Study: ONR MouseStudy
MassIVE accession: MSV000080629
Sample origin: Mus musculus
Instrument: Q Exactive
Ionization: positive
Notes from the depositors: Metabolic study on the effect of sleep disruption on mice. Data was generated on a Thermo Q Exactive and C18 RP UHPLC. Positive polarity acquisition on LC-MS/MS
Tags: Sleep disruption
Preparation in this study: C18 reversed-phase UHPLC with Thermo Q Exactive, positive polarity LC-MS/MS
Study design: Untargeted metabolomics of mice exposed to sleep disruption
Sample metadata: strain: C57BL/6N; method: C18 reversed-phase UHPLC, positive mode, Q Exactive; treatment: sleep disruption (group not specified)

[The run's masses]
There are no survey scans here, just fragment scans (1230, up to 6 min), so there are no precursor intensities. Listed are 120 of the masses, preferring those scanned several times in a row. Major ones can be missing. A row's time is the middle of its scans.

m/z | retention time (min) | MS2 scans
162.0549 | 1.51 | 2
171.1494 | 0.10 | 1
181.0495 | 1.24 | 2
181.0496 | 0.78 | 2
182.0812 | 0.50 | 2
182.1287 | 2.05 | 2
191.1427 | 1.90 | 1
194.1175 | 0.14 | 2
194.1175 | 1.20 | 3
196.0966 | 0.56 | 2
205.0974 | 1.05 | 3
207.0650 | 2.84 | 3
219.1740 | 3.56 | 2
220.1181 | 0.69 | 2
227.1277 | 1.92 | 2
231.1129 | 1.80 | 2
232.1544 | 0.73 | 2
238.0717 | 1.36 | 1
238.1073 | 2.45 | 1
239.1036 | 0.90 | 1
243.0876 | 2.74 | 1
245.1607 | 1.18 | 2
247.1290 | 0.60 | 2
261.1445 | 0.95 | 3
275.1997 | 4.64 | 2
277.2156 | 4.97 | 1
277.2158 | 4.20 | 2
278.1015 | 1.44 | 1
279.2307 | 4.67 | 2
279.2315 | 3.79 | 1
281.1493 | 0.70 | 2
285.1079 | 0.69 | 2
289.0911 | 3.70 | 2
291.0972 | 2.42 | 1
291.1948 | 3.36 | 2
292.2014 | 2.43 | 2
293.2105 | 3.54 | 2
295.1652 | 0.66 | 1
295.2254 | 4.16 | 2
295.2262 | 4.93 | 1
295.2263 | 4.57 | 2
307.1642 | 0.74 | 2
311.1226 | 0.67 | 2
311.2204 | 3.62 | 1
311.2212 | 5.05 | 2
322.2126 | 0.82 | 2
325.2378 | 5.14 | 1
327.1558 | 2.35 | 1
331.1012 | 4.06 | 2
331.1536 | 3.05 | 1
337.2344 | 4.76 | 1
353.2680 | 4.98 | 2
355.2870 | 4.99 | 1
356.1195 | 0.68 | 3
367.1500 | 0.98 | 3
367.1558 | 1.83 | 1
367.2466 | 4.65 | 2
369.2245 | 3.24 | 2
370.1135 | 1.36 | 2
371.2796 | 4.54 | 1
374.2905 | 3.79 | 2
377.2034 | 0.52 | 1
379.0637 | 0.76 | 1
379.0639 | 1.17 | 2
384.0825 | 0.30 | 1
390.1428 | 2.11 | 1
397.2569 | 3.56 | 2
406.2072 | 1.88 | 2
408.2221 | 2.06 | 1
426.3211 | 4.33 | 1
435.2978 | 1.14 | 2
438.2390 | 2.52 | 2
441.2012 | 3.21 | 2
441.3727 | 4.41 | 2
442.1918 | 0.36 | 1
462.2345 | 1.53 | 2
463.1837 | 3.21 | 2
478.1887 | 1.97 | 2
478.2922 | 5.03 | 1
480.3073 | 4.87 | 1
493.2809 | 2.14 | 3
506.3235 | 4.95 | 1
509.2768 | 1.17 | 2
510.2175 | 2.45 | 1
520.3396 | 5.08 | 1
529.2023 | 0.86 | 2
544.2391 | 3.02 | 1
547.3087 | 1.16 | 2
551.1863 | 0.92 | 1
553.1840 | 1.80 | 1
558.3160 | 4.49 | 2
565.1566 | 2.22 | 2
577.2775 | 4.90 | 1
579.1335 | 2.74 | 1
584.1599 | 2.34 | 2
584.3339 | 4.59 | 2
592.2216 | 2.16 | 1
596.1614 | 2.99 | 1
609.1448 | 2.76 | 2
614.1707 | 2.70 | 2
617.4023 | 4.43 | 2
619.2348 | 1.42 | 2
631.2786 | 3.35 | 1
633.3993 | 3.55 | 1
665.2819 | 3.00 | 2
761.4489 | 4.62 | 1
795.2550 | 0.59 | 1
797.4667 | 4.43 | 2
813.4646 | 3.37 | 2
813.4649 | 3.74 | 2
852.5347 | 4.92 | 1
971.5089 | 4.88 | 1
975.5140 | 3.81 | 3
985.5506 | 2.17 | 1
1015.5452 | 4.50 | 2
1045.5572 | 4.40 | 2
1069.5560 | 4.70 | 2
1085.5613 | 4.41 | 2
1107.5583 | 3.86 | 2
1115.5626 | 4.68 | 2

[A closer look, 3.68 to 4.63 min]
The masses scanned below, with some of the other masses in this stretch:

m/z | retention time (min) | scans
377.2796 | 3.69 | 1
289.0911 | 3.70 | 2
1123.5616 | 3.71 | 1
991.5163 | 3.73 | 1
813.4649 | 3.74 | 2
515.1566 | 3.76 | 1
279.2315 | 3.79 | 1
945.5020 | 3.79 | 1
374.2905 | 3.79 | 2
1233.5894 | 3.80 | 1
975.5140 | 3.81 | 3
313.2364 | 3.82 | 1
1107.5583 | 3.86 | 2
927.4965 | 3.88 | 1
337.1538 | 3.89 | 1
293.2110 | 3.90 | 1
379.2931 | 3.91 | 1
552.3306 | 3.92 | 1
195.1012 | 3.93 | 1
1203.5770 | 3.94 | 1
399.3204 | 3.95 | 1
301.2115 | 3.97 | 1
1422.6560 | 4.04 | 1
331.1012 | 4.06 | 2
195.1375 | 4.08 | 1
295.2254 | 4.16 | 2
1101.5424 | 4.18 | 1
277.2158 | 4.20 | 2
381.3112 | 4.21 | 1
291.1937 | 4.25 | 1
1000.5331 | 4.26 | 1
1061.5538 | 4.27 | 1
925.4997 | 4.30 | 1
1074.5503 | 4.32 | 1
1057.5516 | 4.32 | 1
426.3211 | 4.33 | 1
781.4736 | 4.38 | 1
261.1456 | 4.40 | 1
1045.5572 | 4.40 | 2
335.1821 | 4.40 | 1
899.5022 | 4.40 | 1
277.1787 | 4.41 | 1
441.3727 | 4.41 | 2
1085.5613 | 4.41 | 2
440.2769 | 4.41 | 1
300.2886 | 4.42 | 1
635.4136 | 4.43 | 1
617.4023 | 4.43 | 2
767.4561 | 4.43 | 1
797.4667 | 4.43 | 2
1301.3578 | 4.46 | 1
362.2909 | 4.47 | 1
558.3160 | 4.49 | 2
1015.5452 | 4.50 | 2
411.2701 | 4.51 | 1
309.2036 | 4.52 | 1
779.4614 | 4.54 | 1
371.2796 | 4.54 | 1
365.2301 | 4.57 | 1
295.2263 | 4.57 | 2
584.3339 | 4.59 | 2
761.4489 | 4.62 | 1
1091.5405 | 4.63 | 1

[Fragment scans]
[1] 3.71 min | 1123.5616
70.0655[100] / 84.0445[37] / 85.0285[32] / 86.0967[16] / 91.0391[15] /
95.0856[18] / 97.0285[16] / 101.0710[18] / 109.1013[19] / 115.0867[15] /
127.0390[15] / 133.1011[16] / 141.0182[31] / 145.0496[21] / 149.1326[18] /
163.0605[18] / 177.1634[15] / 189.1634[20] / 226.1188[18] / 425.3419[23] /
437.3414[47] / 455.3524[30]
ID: By mass alone: 149.1326 C11H17+, 133.1011 C10H13+, 115.0867 C5H11N2O+, 109.1013 C8H13+, 101.0710 C4H9N2O+, 95.0856 C7H11+, 91.0391 C3H7O3+, 86.0967 C5H12N+, 85.0285 C4H5O2+, 84.0445 C4H6NO+, 70.0655 C4H8N+.

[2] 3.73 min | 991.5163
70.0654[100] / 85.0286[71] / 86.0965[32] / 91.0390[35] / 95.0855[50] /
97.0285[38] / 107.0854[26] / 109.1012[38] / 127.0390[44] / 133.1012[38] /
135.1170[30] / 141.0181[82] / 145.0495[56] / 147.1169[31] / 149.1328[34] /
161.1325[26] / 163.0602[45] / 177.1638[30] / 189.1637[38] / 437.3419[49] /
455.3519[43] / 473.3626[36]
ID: By mass alone: 161.1325 C12H17+, 149.1328 C11H17+, 147.1169 C11H15+, 135.1170 C10H15+, 133.1012 C10H13+, 109.1012 C8H13+, 107.0854 C8H11+, 95.0855 C7H11+, 91.0390 C3H7O3+, 86.0965 C5H12N+, 85.0286 C4H5O2+, 70.0654 C4H8N+.

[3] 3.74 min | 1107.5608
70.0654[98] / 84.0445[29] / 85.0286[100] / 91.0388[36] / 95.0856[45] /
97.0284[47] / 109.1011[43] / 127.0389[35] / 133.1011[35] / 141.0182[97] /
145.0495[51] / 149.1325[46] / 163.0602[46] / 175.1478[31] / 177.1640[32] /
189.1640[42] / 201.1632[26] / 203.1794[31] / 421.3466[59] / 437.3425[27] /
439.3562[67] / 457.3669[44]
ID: By mass alone: 149.1325 C11H17+, 133.1011 C10H13+, 109.1011 C8H13+, 95.0856 C7H11+, 91.0388 C3H7O3+, 85.0286 C4H5O2+, 84.0445 C4H6NO+, 70.0654 C4H8N+.

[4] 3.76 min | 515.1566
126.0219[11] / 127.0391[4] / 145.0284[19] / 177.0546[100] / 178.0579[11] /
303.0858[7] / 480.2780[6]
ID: Ion C26H27O11+, likely [M+H]+ of C26H26O11; structure open. (p = 0.71). Class: Cinnamic acids and derivatives.
Possible structures for C26H28O12 [M+H-H2O]+ (probability):
  COc1cc(C=CC(=O)OC2C(O)C(O)C(O)C(OC(=O)C=Cc3ccc(O)c(OC)c3)C2O)ccc1O (9%)
  COc1cc(C=CC(=O)OC2C(O)C(O)C(OC(=O)C=Cc3ccc(O)c(OC)c3)C(O)C2O)ccc1O (6%)
  not listed (85%)
Assigned peaks:
  127.0391: C6H7O3+
  145.0284: C9H5O2+
  177.0546: C10H9O3+
  303.0858: C16H15O6+

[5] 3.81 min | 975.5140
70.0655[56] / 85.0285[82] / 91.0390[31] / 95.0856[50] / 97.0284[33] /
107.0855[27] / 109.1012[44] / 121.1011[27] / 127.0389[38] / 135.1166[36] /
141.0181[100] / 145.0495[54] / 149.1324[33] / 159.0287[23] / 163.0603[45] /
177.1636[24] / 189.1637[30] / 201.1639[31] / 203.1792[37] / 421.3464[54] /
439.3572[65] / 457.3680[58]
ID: By mass alone: 149.1324 C11H17+, 135.1166 C10H15+, 121.1011 C9H13+, 109.1012 C8H13+, 107.0855 C8H11+, 95.0856 C7H11+, 91.0390 C3H7O3+, 85.0285 C4H5O2+, 70.0655 C4H8N+.

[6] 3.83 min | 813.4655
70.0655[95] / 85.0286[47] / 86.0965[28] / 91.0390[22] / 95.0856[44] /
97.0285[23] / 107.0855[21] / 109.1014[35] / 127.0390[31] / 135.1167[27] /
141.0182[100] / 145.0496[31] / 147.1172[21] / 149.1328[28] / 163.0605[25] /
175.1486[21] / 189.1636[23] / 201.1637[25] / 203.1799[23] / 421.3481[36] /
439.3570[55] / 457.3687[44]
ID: By mass alone: 149.1328 C11H17+, 147.1172 C11H15+, 135.1167 C10H15+, 109.1014 C8H13+, 107.0855 C8H11+, 95.0856 C7H11+, 91.0390 C3H7O3+, 86.0965 C5H12N+, 85.0286 C4H5O2+, 70.0655 C4H8N+.

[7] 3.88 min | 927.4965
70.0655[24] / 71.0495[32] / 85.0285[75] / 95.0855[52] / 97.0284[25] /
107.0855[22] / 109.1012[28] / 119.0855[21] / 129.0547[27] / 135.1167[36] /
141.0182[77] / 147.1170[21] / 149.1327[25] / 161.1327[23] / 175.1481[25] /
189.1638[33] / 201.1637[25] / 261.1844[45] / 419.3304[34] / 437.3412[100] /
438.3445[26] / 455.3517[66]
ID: By mass alone: 161.1327 C12H17+, 149.1327 C11H17+, 147.1170 C11H15+, 135.1167 C10H15+, 119.0855 C9H11+, 109.1012 C8H13+, 107.0855 C8H11+, 95.0855 C7H11+, 85.0285 C4H5O2+, 71.0495 C4H7O+, 70.0655 C4H8N+.

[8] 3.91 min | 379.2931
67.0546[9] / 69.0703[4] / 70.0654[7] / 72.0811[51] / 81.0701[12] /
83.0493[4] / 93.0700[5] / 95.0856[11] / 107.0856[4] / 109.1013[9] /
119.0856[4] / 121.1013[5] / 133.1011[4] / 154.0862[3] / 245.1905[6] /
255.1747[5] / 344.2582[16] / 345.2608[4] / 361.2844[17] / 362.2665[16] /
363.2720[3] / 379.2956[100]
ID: Ion C22H39N2O3+, likely [M+H]+ of C22H38N2O3; structure open. (p = 0.84).
Assigned peaks:
  67.0546: C5H7+
  69.0703: C5H9+
  70.0654: C4H8N+
  72.0811: C4H10N+
  81.0701: C6H9+
  83.0493: C5H7O+
  93.0700: C7H9+
  95.0856: C7H11+
  107.0856: C8H11+
  109.1013: C8H13+
  119.0856: C9H11+
  121.1013: C9H13+
  133.1011: C10H13+
  154.0862: C8H12NO2+
  245.1905: C17H25O+
  344.2582: C22H34NO2+ loss of H2O + NH3
  361.2844: C22H37N2O2+ loss of H2O
  379.2956: precursor

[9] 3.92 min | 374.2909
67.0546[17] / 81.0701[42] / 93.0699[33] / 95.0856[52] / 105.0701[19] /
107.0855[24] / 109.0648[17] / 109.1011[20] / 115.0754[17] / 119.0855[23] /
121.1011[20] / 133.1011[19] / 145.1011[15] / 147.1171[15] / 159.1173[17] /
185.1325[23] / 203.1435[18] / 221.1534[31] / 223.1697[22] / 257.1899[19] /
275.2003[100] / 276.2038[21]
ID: Ion C20H40NO5+, likely [M+NH4]+ of C20H36O5; structure open. (p = 0.88).
Assigned peaks:
  67.0546: C5H7+
  81.0701: C6H9+
  93.0699: C7H9+
  95.0856: C7H11+
  105.0701: C8H9+
  107.0855: C8H11+
  109.0648: C7H9O+
  109.1011: C8H13+
  115.0754: C6H11O2+
  119.0855: C9H11+
  121.1011: C9H13+
  133.1011: C10H13+
  145.1011: C11H13+
  147.1171: C11H15+
  159.1173: C12H15+
  185.1325: C14H17+
  203.1435: C14H19O+
  257.1899: C18H25O+
  275.2003: C18H27O2+

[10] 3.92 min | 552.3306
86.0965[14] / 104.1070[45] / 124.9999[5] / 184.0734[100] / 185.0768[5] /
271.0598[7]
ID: A weak lead: LPC 18:2;O2, C26H50NO9P, [M+H]+. (p = 0.91).
Assigned peaks:
  86.0965: C5H12N+
  104.1070: C5H14NO+
  124.9999: C2H6O4P+
  184.0734: C5H15NO4P+

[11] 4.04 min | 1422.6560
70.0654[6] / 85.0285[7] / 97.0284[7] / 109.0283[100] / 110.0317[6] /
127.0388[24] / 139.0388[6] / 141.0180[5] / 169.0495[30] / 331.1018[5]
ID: By mass alone: 85.0285 C4H5O2+, 70.0654 C4H8N+.

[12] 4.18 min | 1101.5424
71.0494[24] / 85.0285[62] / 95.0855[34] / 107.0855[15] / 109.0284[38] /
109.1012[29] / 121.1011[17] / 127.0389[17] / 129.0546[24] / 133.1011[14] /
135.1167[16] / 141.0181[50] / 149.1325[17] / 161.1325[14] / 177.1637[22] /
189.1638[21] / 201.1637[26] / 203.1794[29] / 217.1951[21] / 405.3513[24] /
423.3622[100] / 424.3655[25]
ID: By mass alone: 161.1325 C12H17+, 149.1325 C11H17+, 135.1167 C10H15+, 133.1011 C10H13+, 121.1011 C9H13+, 109.1012 C8H13+, 107.0855 C8H11+, 95.0855 C7H11+, 85.0285 C4H5O2+, 71.0494 C4H7O+.

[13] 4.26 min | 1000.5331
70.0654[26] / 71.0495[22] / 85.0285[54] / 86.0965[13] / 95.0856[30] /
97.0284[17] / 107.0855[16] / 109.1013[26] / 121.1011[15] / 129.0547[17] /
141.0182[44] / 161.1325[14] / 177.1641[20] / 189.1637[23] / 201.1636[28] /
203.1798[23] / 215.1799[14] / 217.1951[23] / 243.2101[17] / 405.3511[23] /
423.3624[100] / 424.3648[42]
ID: By mass alone: 161.1325 C12H17+, 121.1011 C9H13+, 109.1013 C8H13+, 107.0855 C8H11+, 95.0856 C7H11+, 86.0965 C5H12N+, 85.0285 C4H5O2+, 71.0495 C4H7O+, 70.0654 C4H8N+.

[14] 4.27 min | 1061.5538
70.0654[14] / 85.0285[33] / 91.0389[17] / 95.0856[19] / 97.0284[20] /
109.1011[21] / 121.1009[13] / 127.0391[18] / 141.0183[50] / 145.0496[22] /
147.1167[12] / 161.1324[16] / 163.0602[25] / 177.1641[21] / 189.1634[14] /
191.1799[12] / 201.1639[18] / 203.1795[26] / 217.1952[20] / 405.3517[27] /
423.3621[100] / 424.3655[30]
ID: By mass alone: 161.1324 C12H17+, 147.1167 C11H15+, 121.1009 C9H13+, 109.1011 C8H13+, 95.0856 C7H11+, 91.0389 C3H7O3+, 85.0285 C4H5O2+, 70.0654 C4H8N+.

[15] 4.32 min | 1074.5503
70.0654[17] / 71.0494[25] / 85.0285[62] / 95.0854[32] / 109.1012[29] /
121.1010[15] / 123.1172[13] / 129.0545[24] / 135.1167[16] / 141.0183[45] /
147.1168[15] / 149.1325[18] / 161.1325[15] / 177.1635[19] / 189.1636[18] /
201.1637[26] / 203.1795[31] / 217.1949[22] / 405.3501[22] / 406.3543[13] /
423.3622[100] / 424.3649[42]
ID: Ion C52H84NO22+, likely [M+NH4]+ of C52H80O22; structure open. (p = 0.76).
Assigned peaks:
  71.0494: C4H7O+
  85.0285: C4H5O2+
  95.0854: C7H11+
  109.1012: C8H13+
  121.1010: C9H13+
  123.1172: C9H15+
  129.0545: C6H9O3+
  135.1167: C10H15+
  141.0183: C6H5O4+
  147.1168: C11H15+
  149.1325: C11H17+
  161.1325: C12H17+
  177.1635: C13H21+
  189.1636: C14H21+
  201.1637: C15H21+
  203.1795: C15H23+
  217.1949: C16H25+
  405.3501: C30H45+
  406.3543: C22H48NO5+
  423.3622: C30H47O+

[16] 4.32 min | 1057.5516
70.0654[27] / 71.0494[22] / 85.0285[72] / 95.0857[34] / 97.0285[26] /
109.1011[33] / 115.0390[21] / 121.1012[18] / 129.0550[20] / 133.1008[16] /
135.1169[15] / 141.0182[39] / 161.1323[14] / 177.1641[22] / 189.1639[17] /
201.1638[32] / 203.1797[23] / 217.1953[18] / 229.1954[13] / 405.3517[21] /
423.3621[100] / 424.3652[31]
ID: By mass alone: 161.1323 C12H17+, 135.1169 C10H15+, 133.1008 C10H13+, 129.0550 C6H9O3+, 121.1012 C9H13+, 115.0390 C5H7O3+, 109.1011 C8H13+, 95.0857 C7H11+, 85.0285 C4H5O2+, 71.0494 C4H7O+, 70.0654 C4H8N+.

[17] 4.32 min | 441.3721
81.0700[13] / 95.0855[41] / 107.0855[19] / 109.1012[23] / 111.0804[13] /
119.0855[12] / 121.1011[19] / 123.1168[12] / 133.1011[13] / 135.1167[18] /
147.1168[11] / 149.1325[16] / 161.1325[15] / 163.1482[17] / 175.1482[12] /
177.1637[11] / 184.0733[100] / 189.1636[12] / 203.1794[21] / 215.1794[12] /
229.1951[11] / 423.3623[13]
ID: Mass differences fit H2O to 423.3623. By mass alone: 163.1482 C12H19+, 161.1325 C12H17+, 149.1325 C11H17+, 147.1168 C11H15+, 135.1167 C10H15+, 133.1011 C10H13+, 123.1168 C9H15+, 121.1011 C9H13+, 119.0855 C9H11+, 109.1012 C8H13+, 107.0855 C8H11+, 95.0855 C7H11+, 81.0700 C6H9+.

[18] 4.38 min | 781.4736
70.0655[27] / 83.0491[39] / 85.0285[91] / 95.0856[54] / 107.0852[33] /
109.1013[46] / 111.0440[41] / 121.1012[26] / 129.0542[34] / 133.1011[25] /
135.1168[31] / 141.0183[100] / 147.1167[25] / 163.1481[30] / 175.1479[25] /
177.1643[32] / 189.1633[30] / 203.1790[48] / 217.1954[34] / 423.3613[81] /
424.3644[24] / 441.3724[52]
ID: By mass alone: 163.1481 C12H19+, 147.1167 C11H15+, 135.1168 C10H15+, 133.1011 C10H13+, 121.1012 C9H13+, 109.1013 C8H13+, 107.0852 C8H11+, 95.0856 C7H11+, 85.0285 C4H5O2+, 70.0655 C4H8N+.

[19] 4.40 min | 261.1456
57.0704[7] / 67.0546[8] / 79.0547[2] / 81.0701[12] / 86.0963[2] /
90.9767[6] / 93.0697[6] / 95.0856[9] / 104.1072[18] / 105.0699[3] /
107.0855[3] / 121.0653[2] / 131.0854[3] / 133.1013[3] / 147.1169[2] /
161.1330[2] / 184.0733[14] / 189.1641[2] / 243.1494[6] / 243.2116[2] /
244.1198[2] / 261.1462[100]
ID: Mass differences fit NH3 to 244.1198. By mass alone: 161.1330 C12H17+, 147.1169 C11H15+, 133.1013 C10H13+, 121.0653 C8H9O+, 107.0855 C8H11+, 105.0699 C8H9+, 104.1072 C5H14NO+, 95.0856 C7H11+, 93.0697 C7H9+, 86.0963 C5H12N+, 81.0701 C6H9+, 79.0547 C6H7+, 67.0546 C5H7+, 57.0704 C4H9+.

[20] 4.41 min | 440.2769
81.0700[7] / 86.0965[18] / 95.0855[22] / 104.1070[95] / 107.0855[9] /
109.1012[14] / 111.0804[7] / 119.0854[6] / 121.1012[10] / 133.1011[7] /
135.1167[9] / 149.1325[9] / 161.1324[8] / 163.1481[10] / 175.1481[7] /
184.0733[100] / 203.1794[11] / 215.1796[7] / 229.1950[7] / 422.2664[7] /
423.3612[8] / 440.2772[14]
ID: [M+H]+ of LPC 12:0, C20H42NO7P (rule-based lipid annotation).
Assigned peaks:
  81.0700: C6H9+
  86.0965: C5H12N+
  95.0855: C7H11+
  104.1070: C5H14NO+
  107.0855: C8H11+
  109.1012: C8H13+
  111.0804: C7H11O+
  119.0854: C9H11+
  121.1012: C9H13+
  133.1011: C10H13+
  135.1167: C10H15+
  149.1325: C11H17+
  161.1324: C12H17+
  163.1481: C12H19+
  175.1481: C13H19+
  184.0733: C5H15NO4P+
  203.1794: C15H23+
  215.1796: C16H23+
  229.1950: C17H25+
  422.2664: C20H41NO6P+ loss of H2O
  440.2772: precursor

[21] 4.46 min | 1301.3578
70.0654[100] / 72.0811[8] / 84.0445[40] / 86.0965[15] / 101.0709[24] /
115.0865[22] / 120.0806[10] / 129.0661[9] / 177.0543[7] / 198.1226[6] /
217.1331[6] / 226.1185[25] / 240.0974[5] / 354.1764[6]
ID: By mass alone: 120.0806 C8H10N+, 115.0865 C5H11N2O+, 101.0709 C4H9N2O+, 86.0965 C5H12N+, 84.0445 C4H6NO+, 72.0811 C4H10N+, 70.0654 C4H8N+.

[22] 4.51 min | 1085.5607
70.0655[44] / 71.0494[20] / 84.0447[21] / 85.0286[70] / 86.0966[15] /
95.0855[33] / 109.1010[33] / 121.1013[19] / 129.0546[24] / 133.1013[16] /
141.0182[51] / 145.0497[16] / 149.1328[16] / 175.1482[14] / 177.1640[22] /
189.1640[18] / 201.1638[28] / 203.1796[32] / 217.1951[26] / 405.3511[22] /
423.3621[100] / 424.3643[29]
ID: By mass alone: 149.1328 C11H17+, 133.1013 C10H13+, 121.1013 C9H13+, 109.1010 C8H13+, 95.0855 C7H11+, 86.0966 C5H12N+, 85.0286 C4H5O2+, 84.0447 C4H6NO+, 71.0494 C4H7O+, 70.0655 C4H8N+.

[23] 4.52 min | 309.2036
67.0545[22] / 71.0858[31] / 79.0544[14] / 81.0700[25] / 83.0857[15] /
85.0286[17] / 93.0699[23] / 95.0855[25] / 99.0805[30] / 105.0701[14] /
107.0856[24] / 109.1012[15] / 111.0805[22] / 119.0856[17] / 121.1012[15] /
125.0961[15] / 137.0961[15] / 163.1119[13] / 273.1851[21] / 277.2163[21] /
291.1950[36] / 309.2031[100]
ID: By mass alone: 109.1012 C8H13+, 107.0856 C8H11+, 105.0701 C8H9+, 95.0855 C7H11+, 93.0699 C7H9+, 85.0286 C4H5O2+, 83.0857 C6H11+, 81.0700 C6H9+, 79.0544 C6H7+, 71.0858 C5H11+, 67.0545 C5H7+.

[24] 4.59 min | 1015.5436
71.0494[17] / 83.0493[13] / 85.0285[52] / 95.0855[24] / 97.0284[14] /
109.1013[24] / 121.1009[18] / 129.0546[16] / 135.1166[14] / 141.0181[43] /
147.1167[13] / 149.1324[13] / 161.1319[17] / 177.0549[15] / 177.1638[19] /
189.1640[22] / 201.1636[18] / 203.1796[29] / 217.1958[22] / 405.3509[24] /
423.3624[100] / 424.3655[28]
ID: By mass alone: 161.1319 C12H17+, 149.1324 C11H17+, 147.1167 C11H15+, 135.1166 C10H15+, 121.1009 C9H13+, 109.1013 C8H13+, 95.0855 C7H11+, 85.0285 C4H5O2+, 71.0494 C4H7O+.

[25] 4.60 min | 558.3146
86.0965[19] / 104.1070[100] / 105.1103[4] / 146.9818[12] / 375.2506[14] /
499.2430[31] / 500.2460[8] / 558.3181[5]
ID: Ion C26H50NNaO8P+, likely [M+Na]+ of C26H50NO8P; structure open. (p = 0.98). Class: Glycerophospholipids.
Assigned peaks:
  86.0965: C5H12N+
  104.1070: C5H14NO+
  146.9818: C2H5NaO4P+
  499.2430: C23H41NaO8P+ loss of C3H9N
  558.3181: precursor

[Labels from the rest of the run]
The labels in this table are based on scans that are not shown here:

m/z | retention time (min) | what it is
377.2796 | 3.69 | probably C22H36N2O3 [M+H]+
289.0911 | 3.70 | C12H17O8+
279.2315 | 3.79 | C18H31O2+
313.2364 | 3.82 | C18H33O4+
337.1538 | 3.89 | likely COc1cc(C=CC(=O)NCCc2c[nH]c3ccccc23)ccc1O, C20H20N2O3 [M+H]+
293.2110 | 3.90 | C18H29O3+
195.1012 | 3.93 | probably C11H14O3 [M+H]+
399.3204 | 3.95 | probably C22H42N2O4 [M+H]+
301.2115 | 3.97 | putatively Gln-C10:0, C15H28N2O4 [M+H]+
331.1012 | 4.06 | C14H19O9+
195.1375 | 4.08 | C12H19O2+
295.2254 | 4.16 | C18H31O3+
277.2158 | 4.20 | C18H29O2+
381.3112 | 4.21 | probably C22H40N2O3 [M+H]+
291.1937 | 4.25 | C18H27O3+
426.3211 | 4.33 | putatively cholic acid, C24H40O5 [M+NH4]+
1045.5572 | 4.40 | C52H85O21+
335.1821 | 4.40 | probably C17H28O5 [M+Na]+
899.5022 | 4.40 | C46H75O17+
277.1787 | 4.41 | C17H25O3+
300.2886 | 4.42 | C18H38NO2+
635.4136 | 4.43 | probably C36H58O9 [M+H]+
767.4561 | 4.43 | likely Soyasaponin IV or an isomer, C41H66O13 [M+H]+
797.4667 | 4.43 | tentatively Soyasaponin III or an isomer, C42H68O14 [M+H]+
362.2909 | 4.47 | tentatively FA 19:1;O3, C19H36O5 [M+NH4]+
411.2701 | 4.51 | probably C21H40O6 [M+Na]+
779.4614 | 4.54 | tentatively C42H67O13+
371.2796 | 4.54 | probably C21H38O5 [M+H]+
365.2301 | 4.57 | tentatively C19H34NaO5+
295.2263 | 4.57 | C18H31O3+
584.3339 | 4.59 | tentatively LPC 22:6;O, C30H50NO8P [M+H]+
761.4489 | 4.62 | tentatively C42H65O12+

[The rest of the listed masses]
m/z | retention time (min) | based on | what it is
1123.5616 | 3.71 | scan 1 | unassigned
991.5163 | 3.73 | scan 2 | unassigned
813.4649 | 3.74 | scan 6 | unassigned
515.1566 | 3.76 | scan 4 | probably C26H26O11 [M+H]+
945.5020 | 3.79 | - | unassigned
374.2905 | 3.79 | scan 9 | probably C20H36O5 [M+NH4]+
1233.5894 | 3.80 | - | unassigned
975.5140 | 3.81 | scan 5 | unassigned
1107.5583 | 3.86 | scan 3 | unassigned
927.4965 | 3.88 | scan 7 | unassigned
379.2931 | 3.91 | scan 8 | probably C22H38N2O3 [M+H]+
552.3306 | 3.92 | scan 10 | tentatively LPC 18:2;O2, C26H50NO9P [M+H]+
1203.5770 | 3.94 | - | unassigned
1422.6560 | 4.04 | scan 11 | unassigned
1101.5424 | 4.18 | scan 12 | unassigned
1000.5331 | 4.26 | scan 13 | unassigned
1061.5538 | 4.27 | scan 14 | unassigned
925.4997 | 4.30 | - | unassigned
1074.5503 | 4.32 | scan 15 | probably C52H80O22 [M+NH4]+
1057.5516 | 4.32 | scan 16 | unassigned
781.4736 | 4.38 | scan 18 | unassigned
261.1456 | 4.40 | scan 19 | unassigned
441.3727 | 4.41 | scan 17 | unassigned
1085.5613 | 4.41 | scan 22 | unassigned
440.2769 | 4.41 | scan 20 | LPC 12:0, C20H42NO7P [M+H]+
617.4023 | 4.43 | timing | probably [M+H-H2O]+ of the molecule that gives 635.4136 (C36H58O9)
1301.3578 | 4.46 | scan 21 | unassigned
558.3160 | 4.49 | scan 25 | probably C26H50NO8P [M+Na]+
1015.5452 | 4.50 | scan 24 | unassigned
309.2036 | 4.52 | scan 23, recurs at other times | unassigned (perhaps background, or a peak's tail)
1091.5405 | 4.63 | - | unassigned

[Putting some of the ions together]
- At 4.43 min, 2 masses probably come from one molecule, C36H58O9: 635.4136 [M+H]+ and 617.4023 [M+H-H2O]+.